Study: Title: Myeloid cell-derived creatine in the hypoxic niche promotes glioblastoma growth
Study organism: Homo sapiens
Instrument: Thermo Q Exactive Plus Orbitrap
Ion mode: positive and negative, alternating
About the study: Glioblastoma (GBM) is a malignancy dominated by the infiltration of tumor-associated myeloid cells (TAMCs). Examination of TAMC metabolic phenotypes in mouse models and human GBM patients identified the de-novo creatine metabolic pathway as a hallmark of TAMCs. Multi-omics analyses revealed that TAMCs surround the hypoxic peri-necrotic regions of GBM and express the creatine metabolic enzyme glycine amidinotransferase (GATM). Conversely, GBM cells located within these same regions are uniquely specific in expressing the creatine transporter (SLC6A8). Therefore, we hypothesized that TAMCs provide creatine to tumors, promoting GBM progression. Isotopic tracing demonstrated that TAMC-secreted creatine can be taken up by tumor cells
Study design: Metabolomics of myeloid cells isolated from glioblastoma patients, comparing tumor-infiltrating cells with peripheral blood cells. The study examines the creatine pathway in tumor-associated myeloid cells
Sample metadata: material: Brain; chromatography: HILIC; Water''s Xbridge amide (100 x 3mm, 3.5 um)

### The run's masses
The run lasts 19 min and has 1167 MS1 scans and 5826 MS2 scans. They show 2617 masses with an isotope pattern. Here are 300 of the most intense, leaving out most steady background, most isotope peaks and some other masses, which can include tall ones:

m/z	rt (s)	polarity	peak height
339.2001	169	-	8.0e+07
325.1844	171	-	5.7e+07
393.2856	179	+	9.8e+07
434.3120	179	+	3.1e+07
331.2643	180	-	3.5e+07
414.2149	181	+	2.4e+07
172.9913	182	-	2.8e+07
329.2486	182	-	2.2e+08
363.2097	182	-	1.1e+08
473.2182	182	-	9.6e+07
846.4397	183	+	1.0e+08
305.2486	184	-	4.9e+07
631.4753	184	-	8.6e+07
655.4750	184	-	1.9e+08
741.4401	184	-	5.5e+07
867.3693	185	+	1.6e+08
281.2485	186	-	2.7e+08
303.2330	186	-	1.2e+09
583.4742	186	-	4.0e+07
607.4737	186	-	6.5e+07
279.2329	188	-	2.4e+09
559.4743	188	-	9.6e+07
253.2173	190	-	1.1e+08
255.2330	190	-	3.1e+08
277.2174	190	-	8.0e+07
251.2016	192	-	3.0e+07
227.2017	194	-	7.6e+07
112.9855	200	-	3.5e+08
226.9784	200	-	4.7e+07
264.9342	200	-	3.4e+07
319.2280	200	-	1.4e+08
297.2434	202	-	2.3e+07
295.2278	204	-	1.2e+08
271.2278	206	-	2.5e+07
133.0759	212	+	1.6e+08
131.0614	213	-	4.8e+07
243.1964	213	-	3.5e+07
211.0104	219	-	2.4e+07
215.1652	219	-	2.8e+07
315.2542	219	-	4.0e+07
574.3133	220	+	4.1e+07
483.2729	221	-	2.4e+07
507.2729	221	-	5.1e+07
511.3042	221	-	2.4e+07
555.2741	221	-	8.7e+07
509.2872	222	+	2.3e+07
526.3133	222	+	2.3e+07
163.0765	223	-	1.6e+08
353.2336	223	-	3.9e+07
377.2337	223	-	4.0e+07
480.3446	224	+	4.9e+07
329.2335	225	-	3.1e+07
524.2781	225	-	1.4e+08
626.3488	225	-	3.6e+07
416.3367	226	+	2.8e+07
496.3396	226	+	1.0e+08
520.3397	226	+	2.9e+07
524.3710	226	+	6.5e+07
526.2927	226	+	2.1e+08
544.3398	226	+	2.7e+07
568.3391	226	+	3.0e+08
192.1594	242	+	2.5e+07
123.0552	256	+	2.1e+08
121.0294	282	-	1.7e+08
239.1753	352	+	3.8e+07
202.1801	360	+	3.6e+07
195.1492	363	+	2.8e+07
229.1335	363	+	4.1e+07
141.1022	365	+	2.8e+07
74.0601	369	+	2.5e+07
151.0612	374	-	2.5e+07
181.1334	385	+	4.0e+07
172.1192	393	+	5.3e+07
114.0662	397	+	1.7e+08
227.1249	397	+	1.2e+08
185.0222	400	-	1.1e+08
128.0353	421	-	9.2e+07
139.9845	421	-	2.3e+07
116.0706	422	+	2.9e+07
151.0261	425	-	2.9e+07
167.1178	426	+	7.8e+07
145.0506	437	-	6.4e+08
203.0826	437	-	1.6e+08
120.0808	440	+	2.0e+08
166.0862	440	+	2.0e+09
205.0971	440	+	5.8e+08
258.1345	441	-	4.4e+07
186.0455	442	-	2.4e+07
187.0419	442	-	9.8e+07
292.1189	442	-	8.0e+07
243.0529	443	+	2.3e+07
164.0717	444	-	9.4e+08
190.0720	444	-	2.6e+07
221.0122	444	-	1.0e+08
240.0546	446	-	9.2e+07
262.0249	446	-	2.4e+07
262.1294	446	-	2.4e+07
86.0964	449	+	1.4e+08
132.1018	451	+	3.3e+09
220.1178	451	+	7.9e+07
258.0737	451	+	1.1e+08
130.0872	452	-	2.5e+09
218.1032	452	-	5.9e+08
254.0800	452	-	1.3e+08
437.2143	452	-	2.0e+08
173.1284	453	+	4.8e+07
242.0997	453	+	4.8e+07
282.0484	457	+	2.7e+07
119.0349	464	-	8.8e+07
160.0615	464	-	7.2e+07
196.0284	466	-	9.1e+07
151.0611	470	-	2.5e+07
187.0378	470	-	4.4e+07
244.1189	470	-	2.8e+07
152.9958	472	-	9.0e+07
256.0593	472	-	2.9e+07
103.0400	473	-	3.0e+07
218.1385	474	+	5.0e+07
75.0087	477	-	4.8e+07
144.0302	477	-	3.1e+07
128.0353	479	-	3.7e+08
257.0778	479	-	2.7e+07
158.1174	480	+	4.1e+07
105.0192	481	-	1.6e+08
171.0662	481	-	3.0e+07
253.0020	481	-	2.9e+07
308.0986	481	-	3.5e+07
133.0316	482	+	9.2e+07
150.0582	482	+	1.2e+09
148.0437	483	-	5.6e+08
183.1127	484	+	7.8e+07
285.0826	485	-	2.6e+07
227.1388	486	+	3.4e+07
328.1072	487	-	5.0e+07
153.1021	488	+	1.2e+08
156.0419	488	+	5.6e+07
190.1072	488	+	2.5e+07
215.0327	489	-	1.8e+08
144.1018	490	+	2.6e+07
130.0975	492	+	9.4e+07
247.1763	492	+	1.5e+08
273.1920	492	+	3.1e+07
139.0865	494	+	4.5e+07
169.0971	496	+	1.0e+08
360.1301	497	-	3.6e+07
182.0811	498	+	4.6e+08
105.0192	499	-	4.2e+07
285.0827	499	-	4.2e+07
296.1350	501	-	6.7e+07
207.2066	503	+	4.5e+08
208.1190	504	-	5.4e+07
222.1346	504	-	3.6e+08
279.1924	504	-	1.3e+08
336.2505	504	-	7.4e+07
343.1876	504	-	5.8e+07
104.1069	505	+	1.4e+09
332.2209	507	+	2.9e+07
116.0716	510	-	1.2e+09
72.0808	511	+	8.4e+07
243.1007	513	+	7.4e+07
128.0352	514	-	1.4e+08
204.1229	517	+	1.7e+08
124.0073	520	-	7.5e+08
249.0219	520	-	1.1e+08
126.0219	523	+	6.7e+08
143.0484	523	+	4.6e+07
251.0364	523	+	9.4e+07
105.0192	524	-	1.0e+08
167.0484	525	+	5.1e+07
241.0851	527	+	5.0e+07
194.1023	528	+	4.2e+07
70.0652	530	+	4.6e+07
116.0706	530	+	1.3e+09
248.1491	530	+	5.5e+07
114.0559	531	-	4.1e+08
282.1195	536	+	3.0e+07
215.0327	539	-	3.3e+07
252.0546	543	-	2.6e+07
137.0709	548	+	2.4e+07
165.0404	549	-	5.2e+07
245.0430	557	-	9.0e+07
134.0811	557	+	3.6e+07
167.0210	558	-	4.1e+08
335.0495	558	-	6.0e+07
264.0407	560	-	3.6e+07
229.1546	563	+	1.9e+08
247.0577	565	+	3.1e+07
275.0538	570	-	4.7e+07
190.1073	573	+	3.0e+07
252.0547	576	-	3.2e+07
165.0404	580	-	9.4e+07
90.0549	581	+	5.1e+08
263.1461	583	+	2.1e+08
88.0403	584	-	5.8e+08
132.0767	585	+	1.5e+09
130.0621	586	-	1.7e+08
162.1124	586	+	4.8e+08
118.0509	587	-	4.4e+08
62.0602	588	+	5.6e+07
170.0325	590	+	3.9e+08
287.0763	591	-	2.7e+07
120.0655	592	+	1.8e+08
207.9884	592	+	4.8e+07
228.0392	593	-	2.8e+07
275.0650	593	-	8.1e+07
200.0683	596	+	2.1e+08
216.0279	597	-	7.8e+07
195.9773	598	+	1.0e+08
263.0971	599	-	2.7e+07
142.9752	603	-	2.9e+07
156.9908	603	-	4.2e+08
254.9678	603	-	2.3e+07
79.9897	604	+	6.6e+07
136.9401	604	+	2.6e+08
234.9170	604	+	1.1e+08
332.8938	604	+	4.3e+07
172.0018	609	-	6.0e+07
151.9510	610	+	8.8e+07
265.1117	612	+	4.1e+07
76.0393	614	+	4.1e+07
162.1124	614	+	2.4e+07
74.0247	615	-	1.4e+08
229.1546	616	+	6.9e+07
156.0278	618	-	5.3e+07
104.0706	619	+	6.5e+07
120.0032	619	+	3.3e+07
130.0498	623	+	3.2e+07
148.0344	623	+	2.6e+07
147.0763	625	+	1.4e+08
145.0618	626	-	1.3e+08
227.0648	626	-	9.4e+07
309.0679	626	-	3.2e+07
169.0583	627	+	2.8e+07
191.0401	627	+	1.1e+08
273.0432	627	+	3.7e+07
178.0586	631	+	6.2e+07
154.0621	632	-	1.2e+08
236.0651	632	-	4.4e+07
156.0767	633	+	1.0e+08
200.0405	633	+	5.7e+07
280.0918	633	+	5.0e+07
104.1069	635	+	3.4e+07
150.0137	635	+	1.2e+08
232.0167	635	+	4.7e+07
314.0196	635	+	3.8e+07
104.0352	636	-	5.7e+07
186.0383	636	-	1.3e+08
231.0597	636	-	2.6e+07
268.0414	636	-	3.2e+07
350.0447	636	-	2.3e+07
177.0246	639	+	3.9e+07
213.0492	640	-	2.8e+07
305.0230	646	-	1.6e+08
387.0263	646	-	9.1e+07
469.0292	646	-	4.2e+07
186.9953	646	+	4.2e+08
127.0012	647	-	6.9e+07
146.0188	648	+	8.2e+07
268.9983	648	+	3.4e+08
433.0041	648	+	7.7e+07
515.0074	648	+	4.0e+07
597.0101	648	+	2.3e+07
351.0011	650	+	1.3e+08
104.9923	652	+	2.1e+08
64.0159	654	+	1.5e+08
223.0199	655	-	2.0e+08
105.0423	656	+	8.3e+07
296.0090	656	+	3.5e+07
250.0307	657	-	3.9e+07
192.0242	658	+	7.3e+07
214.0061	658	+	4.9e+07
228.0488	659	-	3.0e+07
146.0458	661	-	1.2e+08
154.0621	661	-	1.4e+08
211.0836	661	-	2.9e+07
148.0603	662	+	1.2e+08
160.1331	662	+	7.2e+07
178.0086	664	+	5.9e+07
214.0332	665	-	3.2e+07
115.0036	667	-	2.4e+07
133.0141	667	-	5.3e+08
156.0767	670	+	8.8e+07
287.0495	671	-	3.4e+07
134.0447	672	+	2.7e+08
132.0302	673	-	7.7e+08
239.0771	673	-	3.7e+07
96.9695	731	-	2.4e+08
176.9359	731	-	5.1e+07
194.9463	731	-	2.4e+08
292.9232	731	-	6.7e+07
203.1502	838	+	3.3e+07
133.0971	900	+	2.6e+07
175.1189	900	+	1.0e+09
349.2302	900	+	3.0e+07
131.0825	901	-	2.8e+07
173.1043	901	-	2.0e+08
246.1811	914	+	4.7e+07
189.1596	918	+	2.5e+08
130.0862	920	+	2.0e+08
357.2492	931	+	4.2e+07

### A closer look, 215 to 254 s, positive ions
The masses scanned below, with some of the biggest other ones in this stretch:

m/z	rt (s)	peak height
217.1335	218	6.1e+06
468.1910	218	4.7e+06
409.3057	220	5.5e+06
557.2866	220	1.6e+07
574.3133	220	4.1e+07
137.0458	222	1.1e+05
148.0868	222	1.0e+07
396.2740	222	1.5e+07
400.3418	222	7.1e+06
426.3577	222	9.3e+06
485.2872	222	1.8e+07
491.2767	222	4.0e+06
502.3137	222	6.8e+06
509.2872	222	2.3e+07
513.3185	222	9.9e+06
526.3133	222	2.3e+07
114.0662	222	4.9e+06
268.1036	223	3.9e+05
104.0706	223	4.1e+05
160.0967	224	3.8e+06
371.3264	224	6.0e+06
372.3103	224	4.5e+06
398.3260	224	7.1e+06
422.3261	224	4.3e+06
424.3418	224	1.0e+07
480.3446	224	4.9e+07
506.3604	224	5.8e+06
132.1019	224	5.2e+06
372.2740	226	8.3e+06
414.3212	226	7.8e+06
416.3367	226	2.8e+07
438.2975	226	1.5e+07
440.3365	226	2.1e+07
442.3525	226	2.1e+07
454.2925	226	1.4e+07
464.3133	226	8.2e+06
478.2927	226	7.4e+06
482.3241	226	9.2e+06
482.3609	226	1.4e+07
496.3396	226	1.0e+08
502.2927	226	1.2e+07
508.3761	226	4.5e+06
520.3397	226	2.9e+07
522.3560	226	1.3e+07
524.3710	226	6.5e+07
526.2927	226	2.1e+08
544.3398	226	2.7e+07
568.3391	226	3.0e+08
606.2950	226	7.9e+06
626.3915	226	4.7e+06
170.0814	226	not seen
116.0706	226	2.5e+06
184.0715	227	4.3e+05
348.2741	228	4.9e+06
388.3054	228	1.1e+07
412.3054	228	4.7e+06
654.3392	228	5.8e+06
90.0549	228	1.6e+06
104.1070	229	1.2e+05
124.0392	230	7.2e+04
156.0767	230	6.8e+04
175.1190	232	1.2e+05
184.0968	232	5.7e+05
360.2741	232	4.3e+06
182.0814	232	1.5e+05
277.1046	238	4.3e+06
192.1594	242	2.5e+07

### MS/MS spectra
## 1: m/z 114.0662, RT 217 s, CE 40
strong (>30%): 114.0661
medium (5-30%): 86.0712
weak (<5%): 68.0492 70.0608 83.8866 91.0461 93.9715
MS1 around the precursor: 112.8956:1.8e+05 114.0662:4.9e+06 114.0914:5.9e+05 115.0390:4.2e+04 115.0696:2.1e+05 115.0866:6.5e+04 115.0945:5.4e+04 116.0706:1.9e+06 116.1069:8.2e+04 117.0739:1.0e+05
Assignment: Likely formula C4H7N3O ([M+H]+, ion C4H8N3O+). Estimated probability 0.96.
Ranked candidates for C4H7N3O [M+H]+:
  Creatinine, CN1CC(=O)NC1=N 16%
  something else 84%
Annotated peaks:
  114.0661 = C4H8N3O+ (precursor)
  86.0712 = C3H8N3+ (CO lost)

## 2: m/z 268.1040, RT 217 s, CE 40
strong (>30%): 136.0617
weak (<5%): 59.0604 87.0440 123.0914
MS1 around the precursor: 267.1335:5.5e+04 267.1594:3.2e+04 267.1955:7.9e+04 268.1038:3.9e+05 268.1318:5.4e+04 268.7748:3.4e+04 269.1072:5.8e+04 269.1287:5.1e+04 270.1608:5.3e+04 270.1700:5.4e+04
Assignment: [M+H]+ of C10H13N5O4, probably Adenosine, Nc1ncnc2c1ncn2C1OC(CO)C(O)C1O. Estimated probability 0.71. Likely class: Purine nucleosides.
Ranked candidates for C10H13N5O4 [M+H]+:
  Adenosine, Nc1ncnc2c1ncn2C1OC(CO)C(O)C1O 71%
  something else 29%
Annotated peaks:
  136.0617 = C5H6N5+ protonated adenine

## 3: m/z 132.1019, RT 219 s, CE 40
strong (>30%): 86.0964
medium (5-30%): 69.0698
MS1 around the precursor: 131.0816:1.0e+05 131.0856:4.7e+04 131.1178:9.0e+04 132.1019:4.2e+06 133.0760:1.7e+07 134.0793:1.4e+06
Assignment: Likely formula C6H13NO2 ([M+H]+, ion C6H14NO2+). Estimated probability 0.84.
Annotated peaks:
  86.0964 = C5H12N+ (CH2O2 lost)
  69.0698 = C5H9+ (CH5NO2 lost)

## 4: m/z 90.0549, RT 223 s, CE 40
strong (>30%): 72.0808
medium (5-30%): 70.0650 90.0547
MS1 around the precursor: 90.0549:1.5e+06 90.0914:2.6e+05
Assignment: The ion is C3H8NO2+. Much of the strong signal is not assigned to this ion.

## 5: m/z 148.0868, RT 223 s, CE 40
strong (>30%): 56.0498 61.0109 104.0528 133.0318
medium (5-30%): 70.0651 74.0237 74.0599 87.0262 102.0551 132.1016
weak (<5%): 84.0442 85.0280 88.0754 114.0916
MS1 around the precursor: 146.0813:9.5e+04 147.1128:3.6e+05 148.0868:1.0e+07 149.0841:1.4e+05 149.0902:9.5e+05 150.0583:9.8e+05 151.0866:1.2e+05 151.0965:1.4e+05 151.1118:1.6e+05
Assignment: By mass alone: 70.0651 C4H8N+. No formula scored well. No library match.

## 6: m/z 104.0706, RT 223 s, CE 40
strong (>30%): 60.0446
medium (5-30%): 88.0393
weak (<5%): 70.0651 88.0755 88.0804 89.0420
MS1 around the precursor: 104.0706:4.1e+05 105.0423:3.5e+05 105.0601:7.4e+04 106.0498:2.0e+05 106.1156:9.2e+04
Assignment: Likely formula C4H9NO2 ([M+H]+, ion C4H10NO2+). Estimated probability 0.77.
Annotated peaks:
  88.0393 = C3H6NO2+ (CH4 lost)
  60.0446 = C2H6NO+ (C2H4O lost)

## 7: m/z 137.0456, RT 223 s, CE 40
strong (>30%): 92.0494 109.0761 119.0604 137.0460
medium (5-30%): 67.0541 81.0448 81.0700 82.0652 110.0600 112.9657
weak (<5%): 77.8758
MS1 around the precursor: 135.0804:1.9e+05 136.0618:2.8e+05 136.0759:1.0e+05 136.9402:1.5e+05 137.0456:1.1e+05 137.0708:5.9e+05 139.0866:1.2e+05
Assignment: By mass alone: 92.0494 C6H6N+, 82.0652 C5H8N+, 81.0448 C4H5N2+, 67.0541 C5H7+. No formula scored well. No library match. The spectrum may be mixed.

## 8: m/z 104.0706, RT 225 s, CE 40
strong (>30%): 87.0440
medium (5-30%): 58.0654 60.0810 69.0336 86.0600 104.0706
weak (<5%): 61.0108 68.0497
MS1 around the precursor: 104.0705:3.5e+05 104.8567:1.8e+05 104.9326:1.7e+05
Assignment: Likely formula C4H9NO2 ([M+H]+, ion C4H10NO2+). Estimated probability 0.95.
Ranked candidates for C4H9NO2 [M+H]+:
  gamma-Aminobutyric acid, NCCCC(=O)O 37%
  something else 63%
Annotated peaks:
  104.0706 = C4H10NO2+ (precursor)
  87.0440 = C4H7O2+ (NH3 lost)
  86.0600 = C4H8NO+ (H2O lost)
  69.0336 = C4H5O+ (H2O + NH3 lost)
  60.0810 = C3H10N+ (CO2 lost)
  58.0654 = C3H8N+ (CH2O2 lost)

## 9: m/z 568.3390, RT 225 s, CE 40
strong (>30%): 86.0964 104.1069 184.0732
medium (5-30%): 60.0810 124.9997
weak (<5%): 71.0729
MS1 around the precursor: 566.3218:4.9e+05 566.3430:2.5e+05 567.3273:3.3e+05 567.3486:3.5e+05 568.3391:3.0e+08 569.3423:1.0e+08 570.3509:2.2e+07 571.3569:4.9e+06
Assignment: [M+H]+ of LPC 22:6, C30H50NO7P (rule-based lipid annotation).
Annotated peaks:
  184.0732 = C5H15NO4P+
  124.9997 = C2H6O4P+
  104.1069 = C5H14NO+
  86.0964 = C5H12N+
  60.0810 = C3H10N+

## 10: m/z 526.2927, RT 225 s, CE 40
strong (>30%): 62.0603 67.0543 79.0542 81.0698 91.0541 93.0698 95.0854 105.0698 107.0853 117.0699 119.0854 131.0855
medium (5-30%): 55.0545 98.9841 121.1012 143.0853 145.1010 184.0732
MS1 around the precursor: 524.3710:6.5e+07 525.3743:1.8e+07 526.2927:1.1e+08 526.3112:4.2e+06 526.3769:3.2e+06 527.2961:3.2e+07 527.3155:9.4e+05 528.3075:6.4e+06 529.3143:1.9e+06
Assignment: Likely formula C27H44NO7P ([M+H]+, ion C27H45NO7P+). Estimated probability 0.77.
Annotated peaks:
  184.0732 = C5H15NO4P+
  145.1010 = C11H13+
  143.0853 = C11H11+
  131.0855 = C10H11+
  121.1012 = C9H13+
  119.0854 = C9H11+
  117.0699 = C9H9+
  107.0853 = C8H11+
  105.0698 = C8H9+
  98.9841 = H4O4P+
  95.0854 = C7H11+
  93.0698 = C7H9+
  91.0541 = C7H7+
  81.0698 = C6H9+
  79.0542 = C6H7+
  67.0543 = C5H7+
  62.0603 = C2H8NO+
  55.0545 = C4H7+

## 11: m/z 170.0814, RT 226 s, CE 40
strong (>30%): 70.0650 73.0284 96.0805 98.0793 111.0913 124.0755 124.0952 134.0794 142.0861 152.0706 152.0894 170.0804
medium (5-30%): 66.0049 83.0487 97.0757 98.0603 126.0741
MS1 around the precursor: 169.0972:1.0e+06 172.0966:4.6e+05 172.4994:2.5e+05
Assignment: Ion formula probably C8H12NO3+.

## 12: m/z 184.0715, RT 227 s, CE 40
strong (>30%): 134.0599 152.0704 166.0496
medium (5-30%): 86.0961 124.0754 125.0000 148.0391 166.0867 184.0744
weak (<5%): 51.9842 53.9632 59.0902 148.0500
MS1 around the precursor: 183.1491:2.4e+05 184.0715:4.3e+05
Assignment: By mass alone: 86.0961 C5H12N+. No formula scored well. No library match.

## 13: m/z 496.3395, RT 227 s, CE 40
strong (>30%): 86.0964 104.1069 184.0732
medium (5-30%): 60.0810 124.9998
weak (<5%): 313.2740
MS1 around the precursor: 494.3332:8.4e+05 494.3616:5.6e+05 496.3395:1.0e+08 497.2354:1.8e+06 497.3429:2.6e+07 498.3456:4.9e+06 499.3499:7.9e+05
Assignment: Lipid: LPC 16:0 (C24H50NO7P, [M+H]+).
Annotated peaks:
  184.0732 = C5H15NO4P+
  124.9998 = C2H6O4P+
  104.1069 = C5H14NO+
  86.0964 = C5H12N+
  60.0810 = C3H10N+

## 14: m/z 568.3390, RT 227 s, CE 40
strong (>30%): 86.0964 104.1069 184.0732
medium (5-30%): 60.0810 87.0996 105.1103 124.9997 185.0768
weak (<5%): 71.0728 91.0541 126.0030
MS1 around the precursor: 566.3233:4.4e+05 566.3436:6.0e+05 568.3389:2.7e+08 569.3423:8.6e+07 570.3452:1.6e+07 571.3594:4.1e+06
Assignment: [M+H]+ of LPC 22:6, C30H50NO7P (rule-based lipid annotation).
Annotated peaks:
  184.0732 = C5H15NO4P+
  124.9997 = C2H6O4P+
  104.1069 = C5H14NO+
  86.0964 = C5H12N+
  60.0810 = C3H10N+

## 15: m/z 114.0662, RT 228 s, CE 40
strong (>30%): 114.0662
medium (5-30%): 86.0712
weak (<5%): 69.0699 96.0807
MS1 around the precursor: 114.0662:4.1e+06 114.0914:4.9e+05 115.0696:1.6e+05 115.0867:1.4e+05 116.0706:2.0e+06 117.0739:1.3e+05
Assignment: Likely formula C4H7N3O ([M+H]+, ion C4H8N3O+). Estimated probability 0.98.
Ranked candidates for C4H7N3O [M+H]+:
  Creatinine, CN1CC(=O)NC1=N 20%
  something else 80%
Annotated peaks:
  114.0662 = C4H8N3O+ (precursor)
  86.0712 = C3H8N3+ (CO lost)

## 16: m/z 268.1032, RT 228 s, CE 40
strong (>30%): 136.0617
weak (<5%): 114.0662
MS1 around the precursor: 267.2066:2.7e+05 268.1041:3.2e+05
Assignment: The ion is C10H14N5O4+. This scan alone may not settle the call. Estimated probability 0.90.
Ranked candidates for C10H13N5O4 [M+H]+:
  2-(hydroxymethyl)-5-(2-imino-1H-purin-9-yl)oxolane-3,4-diol, N=c1nc2c(c[nH]1)ncn2C1OC(CO)C(O)C1O 11%
  Adenosine, Nc1ncnc2c1ncn2C1OC(CO)C(O)C1O 6%
  2-(6-aminopurin-9-yl)oxane-3,4,5-triol, Nc1ncnc2c1ncn2C1OCC(O)C(O)C1O 5%
  something else 78%
Annotated peaks:
  136.0617 = C5H6N5+

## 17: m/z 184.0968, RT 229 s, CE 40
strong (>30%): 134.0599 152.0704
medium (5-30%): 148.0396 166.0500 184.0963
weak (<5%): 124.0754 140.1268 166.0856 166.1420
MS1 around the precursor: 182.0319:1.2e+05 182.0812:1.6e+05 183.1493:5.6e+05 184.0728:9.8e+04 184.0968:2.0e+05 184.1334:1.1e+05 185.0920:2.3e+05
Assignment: [M+H]+ of C9H13NO3; best candidate, uncertain: Ginkgotoxin, COCc1c(CO)cnc(C)c1O. Estimated probability 0.52. The spectrum may be mixed.
Ranked candidates for C9H13NO3 [M+H]+:
  Ginkgotoxin, COCc1c(CO)cnc(C)c1O 52%
  4-(methoxymethyl)-2,6-dimethylpyridine-3,5-diol, COCc1c(O)c(C)nc(C)c1O 5%
  5-methoxy-4-(methoxymethyl)-2-methylpyridin-3-ol, COCc1c(OC)cnc(C)c1O 3%
  something else 40%
Annotated peaks:
  184.0963 = C9H14NO3+ (precursor)
  152.0704 = C8H10NO2+ (CH4O lost)
  134.0599 = C8H8NO+
  124.0754 = C7H10NO+ (C2H4O2 lost)

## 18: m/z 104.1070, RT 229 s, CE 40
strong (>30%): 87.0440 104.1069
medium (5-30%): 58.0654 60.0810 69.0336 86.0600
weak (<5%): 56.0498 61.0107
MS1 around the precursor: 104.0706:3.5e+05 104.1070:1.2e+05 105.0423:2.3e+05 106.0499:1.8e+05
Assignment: The ion is C5H14NO+. May be an in-source fragment. The spectrum may be mixed.

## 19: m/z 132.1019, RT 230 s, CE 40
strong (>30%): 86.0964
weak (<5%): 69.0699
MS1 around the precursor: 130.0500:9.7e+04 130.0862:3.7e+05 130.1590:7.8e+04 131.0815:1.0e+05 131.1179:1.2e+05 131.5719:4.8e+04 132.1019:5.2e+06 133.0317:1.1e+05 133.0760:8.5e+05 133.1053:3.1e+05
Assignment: Tentatively Isoleucine, CCC(C)C(N)C(=O)O or a related isomer (C6H13NO2, [M+H]+). Estimated probability 0.53.
Annotated peaks:
  86.0964 = C5H12N+ (CH2O2 lost)

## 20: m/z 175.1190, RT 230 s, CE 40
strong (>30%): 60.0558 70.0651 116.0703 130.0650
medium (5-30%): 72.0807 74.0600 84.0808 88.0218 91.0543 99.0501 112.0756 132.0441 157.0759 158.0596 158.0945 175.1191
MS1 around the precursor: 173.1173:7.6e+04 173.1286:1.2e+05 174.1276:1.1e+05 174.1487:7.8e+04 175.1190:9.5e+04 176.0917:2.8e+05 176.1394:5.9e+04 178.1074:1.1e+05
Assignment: [M+H]+ of C6H14N4O2, probably Arginine, NC(N)=NCCCC(N)C(=O)O. Estimated probability 0.77.
Ranked candidates for C6H14N4O2 [M+H]+:
  Arginine, NC(N)=NCCCC(N)C(=O)O 77%
  something else 23%
Annotated peaks:
  175.1191 = C6H15N4O2+ (precursor)
  116.0703 = C5H10NO2+ (*CCCC(N)C(=O)O)
  84.0808 = C5H10N+ (CH5N3O2 lost)
  74.0600 = C3H8NO+
  72.0807 = C4H10N+
  70.0651 = C4H8N+

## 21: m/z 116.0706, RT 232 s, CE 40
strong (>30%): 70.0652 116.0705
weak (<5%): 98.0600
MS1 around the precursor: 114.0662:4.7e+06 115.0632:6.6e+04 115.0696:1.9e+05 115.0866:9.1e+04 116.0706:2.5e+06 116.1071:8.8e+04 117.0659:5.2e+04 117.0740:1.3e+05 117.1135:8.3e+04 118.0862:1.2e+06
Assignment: Tentatively Proline, O=C(O)C1CCCN1 or a related isomer (C5H9NO2, [M+H]+). Estimated probability 0.55.
Ranked candidates for C5H9NO2 [M+H]+:
  Proline, O=C(O)C1CCCN1 46%
  something else 54%
Annotated peaks:
  116.0705 = C5H10NO2+ (precursor)
  70.0652 = C4H8N+ (CH2O2 lost)

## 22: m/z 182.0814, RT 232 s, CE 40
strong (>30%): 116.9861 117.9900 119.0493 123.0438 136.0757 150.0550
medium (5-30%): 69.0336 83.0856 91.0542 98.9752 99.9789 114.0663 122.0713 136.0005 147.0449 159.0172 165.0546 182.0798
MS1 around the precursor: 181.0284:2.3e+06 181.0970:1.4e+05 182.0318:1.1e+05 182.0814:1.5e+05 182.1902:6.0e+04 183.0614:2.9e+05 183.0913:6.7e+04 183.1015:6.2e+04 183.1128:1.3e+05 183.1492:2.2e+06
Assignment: Likely formula C9H11NO3 ([M+H]+, ion C9H12NO3+). Estimated probability 0.86. The spectrum may be mixed.
Ranked candidates for C9H11NO3 [M+H]+:
  Tyrosine, NC(Cc1ccc(O)cc1)C(=O)O 39%
  o-Tyrosine, NC(Cc1ccccc1O)C(=O)O 5%
  something else 56%
Annotated peaks:
  182.0798 = C9H12NO3+ (precursor)
  165.0546 = C9H9O3+ (NH3 lost)
  150.0550 = C8H8NO2+ (CH4O lost)
  147.0449 = C9H7O2+ (H2O + NH3 lost)
  136.0757 = C8H10NO+ (CH2O2 lost)
  123.0438 = C7H7O2+ (C2H5NO lost)
  119.0493 = C8H7O+ (CH5NO2 lost)
  91.0542 = C7H7+ (C2H5NO3 lost)
  83.0856 = C6H11+ (C3HNO3 lost)
  69.0336 = C4H5O+

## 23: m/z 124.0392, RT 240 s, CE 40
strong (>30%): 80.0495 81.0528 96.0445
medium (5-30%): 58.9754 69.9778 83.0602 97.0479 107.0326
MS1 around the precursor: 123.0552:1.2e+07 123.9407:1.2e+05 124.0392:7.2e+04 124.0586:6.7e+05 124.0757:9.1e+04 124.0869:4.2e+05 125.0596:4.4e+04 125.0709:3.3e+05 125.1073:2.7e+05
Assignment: The ion is C6H6NO2+. The spectrum may be mixed.

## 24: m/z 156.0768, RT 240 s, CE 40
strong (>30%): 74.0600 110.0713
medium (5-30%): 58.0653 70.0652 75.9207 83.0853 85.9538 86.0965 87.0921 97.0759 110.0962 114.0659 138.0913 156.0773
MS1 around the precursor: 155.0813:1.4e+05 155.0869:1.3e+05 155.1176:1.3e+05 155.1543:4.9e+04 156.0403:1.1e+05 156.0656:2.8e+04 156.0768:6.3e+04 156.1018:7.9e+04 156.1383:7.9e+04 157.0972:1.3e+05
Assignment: Neutral losses: CH2O2 to 110.0713. By mass alone: 114.0659 C4H8N3O+, 110.0713 C5H8N3+, 97.0759 C5H9N2+, 83.0853 C6H11+, 74.0600 C3H8NO+, 70.0652 C4H8N+, 58.0653 C3H8N+. Often a marker: 110.0713 (histidine immonium); isomers are possible. No formula scored well. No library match. The spectrum may be mixed.

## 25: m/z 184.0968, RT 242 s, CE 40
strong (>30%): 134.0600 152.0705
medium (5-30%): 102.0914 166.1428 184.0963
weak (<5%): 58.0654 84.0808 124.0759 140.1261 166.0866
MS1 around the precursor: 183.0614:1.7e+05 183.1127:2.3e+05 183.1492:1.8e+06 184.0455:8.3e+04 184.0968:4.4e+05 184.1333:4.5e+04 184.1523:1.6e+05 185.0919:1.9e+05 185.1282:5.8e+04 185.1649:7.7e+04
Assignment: [M+H]+ of C9H13NO3; best candidate, uncertain: Ginkgotoxin, COCc1c(CO)cnc(C)c1O. Estimated probability 0.53.
Ranked candidates for C9H13NO3 [M+H]+:
  Ginkgotoxin, COCc1c(CO)cnc(C)c1O 53%
  4-(methoxymethyl)-2,6-dimethylpyridine-3,5-diol, COCc1c(O)c(C)nc(C)c1O 5%
  5-methoxy-4-(methoxymethyl)-2-methylpyridin-3-ol, COCc1c(OC)cnc(C)c1O 3%
  something else 39%
Annotated peaks:
  184.0963 = C9H14NO3+ (precursor)
  152.0705 = C8H10NO2+ (CH4O lost)
  134.0600 = C8H8NO+
  124.0759 = C7H10NO+ (C2H4O2 lost)
  102.0914 = C5H12NO+ (C4H2O2 lost)
  84.0808 = C5H10N+

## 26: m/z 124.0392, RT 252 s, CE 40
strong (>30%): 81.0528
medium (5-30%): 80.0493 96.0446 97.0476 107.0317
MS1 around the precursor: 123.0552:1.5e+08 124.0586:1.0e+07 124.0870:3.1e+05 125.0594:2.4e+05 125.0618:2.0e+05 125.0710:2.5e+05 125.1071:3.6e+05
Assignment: The ion is C6H6NO2+. The spectrum may be mixed.

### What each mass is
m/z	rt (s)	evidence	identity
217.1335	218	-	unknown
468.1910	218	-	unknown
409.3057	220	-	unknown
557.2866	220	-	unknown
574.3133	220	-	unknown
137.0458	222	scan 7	unknown
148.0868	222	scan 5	unknown
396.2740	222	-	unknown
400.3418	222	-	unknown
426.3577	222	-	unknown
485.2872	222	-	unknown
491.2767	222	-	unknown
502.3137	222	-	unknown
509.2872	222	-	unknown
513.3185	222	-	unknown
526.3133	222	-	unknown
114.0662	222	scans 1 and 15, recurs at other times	probably C4H7N3O [M+H]+ (perhaps background, or a peak's tail)
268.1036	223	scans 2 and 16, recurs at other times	likely Adenosine, C10H13N5O4 [M+H]+ (perhaps background, or a peak's tail)
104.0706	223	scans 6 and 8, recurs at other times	probably C4H9NO2 [M+H]+ (perhaps background, or a peak's tail)
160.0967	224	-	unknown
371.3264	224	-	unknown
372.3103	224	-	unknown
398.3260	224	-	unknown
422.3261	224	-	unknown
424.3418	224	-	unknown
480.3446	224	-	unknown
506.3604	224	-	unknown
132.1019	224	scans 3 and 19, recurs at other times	tentatively Isoleucine or an isomer, C6H13NO2 [M+H]+ (perhaps background, or a peak's tail)
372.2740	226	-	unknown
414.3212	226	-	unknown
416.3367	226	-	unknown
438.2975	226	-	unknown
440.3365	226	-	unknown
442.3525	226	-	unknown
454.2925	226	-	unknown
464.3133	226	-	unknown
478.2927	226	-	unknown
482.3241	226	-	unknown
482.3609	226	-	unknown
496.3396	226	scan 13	LPC 16:0, C24H50NO7P [M+H]+
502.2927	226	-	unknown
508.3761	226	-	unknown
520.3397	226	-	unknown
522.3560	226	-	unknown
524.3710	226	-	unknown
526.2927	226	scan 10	probably C27H44NO7P [M+H]+
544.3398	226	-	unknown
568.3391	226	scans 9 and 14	LPC 22:6, C30H50NO7P [M+H]+
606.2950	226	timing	probably [M+K]+ of the molecule that gives 568.3391 (LPC 22:6)
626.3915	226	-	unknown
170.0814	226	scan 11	tentatively C8H12NO3+ (not in the survey scan, so doubtful)
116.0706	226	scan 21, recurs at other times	tentatively Proline or an isomer, C5H9NO2 [M+H]+ (perhaps background, or a peak's tail)
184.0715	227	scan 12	unknown
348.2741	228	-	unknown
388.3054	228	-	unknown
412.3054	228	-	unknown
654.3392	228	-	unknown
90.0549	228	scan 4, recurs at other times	probably C3H8NO2+ (the spectrum may be mixed) (perhaps background, or a peak's tail)
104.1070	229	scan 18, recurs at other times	probably C5H14NO+ (the spectrum may be mixed) (perhaps background, or a peak's tail)
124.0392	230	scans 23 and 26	probably C6H6NO2+ (the spectrum may be mixed)
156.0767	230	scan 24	unknown
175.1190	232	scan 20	likely Arginine, C6H14N4O2 [M+H]+
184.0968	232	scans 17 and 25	tentatively Ginkgotoxin, C9H13NO3 [M+H]+ (the spectrum may be mixed)
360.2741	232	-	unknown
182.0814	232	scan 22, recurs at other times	probably C9H11NO3 [M+H]+ (the spectrum may be mixed) (perhaps background, or a peak's tail)
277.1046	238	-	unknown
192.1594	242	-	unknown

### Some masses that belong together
- At 226 s, 2 masses probably come from one molecule, LPC 22:6 (C30H50NO7P): 568.3391 [M+H]+ and 606.2950 [M+K]+.